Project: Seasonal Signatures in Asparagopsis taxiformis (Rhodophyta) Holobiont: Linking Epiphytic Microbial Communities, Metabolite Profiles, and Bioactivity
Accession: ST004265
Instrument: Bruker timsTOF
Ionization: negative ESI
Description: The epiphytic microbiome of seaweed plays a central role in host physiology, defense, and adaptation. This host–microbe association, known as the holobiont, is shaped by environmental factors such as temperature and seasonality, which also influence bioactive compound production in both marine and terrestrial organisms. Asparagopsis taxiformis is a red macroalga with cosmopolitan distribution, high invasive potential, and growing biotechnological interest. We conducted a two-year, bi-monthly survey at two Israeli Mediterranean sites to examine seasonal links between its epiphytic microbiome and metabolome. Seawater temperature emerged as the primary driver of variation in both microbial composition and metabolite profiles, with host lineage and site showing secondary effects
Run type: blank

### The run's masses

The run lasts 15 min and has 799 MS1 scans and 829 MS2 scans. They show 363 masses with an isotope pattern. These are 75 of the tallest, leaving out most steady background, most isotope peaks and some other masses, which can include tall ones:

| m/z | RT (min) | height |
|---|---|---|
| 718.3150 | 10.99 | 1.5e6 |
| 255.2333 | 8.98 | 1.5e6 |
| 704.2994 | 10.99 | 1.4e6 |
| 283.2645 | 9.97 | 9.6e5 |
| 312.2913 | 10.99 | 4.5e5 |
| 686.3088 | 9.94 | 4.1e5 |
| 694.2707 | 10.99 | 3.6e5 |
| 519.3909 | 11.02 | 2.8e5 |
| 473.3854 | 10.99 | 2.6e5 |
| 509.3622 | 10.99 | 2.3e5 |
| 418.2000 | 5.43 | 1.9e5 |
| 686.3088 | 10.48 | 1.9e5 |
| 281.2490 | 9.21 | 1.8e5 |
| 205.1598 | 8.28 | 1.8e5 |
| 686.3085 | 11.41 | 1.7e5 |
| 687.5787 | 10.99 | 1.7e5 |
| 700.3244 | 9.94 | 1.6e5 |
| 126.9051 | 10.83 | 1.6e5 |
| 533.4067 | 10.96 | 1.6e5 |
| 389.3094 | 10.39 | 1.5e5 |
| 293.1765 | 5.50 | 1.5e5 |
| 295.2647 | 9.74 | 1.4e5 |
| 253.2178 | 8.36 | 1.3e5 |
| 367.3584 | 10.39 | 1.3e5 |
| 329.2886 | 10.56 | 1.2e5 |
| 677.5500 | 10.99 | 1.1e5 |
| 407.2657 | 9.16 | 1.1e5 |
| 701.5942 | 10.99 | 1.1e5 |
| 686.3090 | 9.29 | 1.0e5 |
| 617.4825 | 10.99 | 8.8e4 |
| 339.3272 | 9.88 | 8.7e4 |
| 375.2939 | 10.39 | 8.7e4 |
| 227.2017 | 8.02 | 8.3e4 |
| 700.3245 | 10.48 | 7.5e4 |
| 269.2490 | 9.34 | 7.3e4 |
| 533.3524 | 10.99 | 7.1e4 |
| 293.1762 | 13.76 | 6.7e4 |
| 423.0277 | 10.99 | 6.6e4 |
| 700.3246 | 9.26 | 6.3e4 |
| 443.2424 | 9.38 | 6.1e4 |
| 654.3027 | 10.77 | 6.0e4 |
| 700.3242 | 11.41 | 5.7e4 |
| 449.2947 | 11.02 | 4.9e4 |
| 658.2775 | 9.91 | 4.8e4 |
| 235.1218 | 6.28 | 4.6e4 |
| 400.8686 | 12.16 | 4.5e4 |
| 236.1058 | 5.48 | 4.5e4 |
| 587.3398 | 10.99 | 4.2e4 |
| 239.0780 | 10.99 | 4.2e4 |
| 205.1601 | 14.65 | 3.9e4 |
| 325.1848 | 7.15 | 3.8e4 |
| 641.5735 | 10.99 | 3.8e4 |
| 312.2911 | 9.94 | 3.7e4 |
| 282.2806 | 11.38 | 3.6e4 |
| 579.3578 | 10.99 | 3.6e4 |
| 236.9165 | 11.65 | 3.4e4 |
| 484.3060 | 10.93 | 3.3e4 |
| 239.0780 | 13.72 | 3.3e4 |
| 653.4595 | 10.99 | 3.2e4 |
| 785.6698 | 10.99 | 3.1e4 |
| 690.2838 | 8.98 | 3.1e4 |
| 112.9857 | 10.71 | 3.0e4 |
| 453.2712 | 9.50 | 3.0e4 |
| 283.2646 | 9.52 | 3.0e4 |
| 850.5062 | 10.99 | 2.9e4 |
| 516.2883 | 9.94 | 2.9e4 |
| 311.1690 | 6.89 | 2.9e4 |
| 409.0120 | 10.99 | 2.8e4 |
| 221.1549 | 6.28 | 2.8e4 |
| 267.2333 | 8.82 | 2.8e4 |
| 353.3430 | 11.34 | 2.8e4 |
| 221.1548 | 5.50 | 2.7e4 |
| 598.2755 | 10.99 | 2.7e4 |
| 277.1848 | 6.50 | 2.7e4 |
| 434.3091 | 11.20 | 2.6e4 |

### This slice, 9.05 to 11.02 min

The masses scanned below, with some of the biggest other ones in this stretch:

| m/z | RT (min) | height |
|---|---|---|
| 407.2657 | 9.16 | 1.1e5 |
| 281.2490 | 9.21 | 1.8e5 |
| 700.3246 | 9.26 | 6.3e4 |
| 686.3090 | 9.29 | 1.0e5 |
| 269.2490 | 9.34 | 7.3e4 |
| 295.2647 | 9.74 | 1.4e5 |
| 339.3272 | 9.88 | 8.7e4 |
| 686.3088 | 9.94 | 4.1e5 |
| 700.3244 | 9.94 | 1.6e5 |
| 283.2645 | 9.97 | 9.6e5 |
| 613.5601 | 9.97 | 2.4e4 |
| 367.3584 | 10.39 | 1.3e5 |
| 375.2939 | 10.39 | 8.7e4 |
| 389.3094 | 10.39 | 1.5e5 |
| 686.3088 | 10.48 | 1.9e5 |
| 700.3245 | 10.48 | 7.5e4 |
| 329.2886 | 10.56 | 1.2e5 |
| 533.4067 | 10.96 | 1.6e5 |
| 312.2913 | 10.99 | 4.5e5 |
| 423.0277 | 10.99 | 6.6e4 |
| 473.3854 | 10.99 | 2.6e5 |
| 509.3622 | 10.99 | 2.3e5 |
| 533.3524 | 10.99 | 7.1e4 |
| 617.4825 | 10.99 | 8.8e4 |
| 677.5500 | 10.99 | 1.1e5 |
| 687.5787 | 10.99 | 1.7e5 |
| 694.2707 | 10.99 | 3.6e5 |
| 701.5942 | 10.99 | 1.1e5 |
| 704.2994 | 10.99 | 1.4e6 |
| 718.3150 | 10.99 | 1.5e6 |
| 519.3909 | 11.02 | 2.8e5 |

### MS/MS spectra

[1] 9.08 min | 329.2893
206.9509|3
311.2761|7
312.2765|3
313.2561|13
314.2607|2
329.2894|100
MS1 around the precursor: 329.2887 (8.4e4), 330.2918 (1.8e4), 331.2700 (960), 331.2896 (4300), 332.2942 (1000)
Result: Ion formula probably C20H41OS-. This scan alone may not settle the call.

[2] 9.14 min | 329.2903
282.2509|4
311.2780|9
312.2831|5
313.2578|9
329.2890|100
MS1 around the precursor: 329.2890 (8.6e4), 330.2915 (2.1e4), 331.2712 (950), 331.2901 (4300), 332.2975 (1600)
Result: Ion formula probably C20H41OS-. This scan alone may not settle the call. (p = 0.68).
Annotated peaks: 311.2780 C20H39S- (loss of H2O); 313.2578 C19H37OS- (loss of CH4); 329.2890 C20H41OS- (precursor)

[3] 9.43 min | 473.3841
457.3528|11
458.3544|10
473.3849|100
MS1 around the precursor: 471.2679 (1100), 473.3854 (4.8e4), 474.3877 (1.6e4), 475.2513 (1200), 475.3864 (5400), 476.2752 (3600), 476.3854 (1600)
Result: Ion formula probably C27H53O6-. Another ion of the same compound would help confirm this. (p = 0.55).
Annotated peaks: 457.3528 C26H49O6- (loss of CH4); 473.3849 C27H53O6- (precursor)

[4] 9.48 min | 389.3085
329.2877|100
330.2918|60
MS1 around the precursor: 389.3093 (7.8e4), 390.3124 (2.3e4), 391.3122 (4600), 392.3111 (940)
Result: Ion formula probably C25H41O3-. This scan alone may not settle the call.

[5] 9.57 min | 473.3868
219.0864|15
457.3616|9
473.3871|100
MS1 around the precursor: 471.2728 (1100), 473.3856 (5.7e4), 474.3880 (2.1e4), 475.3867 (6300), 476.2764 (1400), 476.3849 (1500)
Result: Ion formula probably C27H53O6-. Another ion of the same compound would help confirm this.

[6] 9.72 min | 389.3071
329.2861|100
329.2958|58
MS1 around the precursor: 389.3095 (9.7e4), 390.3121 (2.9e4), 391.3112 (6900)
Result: Ion formula C25H41O3-; adduct and structure open. This scan alone may not settle the call. (p = 0.96).
Annotated peaks: 329.2861 C23H37O- (loss of C2H4O2)
Chance of each structure for C23H38O [M+CH3COO]-: 0.16 3-heptadec-7-enylphenol, CCCCCCCCCC=CCCCCCCc1cccc(O)c1; 0.84 other

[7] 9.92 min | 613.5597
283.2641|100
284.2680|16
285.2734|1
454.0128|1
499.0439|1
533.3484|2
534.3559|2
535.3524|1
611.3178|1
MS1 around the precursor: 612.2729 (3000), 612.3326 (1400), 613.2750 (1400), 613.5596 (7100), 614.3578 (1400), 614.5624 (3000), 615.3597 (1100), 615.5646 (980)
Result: Candidate ion formulas, none certain: C38H77O3S-, score 0.12. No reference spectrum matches.

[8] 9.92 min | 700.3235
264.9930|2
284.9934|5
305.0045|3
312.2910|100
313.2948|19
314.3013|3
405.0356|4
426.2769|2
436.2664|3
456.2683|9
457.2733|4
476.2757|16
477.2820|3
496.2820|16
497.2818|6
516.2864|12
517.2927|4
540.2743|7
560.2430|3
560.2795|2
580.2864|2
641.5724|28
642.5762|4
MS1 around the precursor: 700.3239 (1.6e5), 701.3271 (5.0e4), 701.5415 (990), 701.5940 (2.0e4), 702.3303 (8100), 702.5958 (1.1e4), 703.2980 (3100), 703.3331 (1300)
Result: Candidate ion formulas, none certain: C40H47FN3O5S-, score 0.19. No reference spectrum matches.

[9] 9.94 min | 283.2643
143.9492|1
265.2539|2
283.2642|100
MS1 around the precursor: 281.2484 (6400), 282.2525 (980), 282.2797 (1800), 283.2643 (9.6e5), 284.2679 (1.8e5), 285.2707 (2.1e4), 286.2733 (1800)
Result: Likely formula C18H36O2 ([M-H]-, ion C18H35O2-). (p = 0.78). Likely class: Fatty Acyls. This scan alone may not settle the call.
Annotated peaks: 265.2539 C18H33O- (loss of H2O); 283.2642 C18H35O2- (precursor)

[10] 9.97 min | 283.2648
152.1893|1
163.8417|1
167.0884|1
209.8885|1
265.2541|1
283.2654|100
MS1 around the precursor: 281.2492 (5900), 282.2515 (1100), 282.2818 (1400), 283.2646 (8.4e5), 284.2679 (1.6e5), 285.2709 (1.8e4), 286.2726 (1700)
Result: Ion formula C18H35O2-; adduct and structure open.

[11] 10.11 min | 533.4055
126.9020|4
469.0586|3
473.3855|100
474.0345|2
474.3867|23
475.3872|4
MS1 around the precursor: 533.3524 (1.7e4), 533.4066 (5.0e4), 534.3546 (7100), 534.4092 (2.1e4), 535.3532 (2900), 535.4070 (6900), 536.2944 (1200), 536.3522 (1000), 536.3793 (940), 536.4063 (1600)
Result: Precursor loses C2H4O2 to 473.3855. Candidate ion formulas, none certain: C29H57O8-, score 0.45. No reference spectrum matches.

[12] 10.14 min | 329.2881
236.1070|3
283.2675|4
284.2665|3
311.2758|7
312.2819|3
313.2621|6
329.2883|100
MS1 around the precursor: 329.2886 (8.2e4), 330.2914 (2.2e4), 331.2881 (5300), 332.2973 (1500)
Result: Ion formula probably C20H41OS-. This scan alone may not settle the call.

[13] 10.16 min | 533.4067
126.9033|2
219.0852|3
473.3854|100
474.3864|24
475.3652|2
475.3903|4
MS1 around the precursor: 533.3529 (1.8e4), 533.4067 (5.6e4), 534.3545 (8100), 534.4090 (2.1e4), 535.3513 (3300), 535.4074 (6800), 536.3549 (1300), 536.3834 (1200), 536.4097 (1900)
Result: Precursor loses C2H4O2 to 473.3854. Candidate ion formulas, none certain: C29H57O8-, score 0.65. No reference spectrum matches.

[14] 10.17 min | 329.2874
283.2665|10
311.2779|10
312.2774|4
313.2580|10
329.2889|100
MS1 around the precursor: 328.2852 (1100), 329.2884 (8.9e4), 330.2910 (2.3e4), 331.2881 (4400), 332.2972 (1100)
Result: Ion formula probably C20H41OS-. This scan alone may not settle the call. (p = 0.70).
Annotated peaks: 311.2779 C20H39S- (loss of H2O); 313.2580 C19H37OS- (loss of CH4); 329.2889 C20H41OS- (precursor)

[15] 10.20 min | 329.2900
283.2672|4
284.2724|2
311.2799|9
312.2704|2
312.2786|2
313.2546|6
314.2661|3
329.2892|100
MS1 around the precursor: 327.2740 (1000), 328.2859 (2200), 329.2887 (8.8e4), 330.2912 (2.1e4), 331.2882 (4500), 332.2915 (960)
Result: Ion formula probably C20H41OS-. This scan alone may not settle the call.

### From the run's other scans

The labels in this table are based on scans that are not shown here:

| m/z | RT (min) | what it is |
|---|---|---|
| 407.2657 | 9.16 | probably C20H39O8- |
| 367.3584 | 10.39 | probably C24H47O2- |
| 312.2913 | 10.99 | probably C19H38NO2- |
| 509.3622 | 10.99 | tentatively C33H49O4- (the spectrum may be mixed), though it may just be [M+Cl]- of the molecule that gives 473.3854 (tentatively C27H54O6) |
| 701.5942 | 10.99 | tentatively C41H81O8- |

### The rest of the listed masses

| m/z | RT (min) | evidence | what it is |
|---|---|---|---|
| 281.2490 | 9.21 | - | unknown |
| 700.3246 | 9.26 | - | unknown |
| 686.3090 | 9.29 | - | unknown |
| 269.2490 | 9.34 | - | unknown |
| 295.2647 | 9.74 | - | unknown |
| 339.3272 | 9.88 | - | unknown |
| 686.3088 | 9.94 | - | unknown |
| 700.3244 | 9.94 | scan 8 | unknown |
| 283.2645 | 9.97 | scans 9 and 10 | probably C18H36O2 [M-H]- |
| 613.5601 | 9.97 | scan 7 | unknown |
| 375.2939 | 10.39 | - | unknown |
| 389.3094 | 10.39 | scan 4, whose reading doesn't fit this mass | unknown |
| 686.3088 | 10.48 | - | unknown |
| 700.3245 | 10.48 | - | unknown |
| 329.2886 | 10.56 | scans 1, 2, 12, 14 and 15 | tentatively C20H41OS- |
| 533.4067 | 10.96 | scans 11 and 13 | unknown |
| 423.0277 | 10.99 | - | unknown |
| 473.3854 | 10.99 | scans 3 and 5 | tentatively C27H53O6-, which with 519.3909 fits [M-H]- of C27H54O6 |
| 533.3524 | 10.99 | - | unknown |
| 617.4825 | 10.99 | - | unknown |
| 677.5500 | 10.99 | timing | probably [M+Cl]- of the molecule that gives 701.5942 (tentatively C39H78O6) |
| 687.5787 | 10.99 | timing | probably [M+HCOO]- of the molecule that gives 701.5942 (tentatively C39H78O6) |
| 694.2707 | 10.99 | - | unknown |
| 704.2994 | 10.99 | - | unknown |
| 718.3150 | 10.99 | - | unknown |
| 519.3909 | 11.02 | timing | probably [M+HCOO]- of the molecule that gives 473.3854 (tentatively C27H54O6) |

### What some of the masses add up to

- At 10.99 min, 2 masses probably come from one molecule, C27H54O6: 473.3854 [M-H]- and 519.3909 [M+HCOO]-.
- At 10.99 min, 3 masses probably come from one molecule, C39H78O6: 701.5942 [M+CH3COO]-, 687.5787 [M+HCOO]- and 677.5500 [M+Cl]-.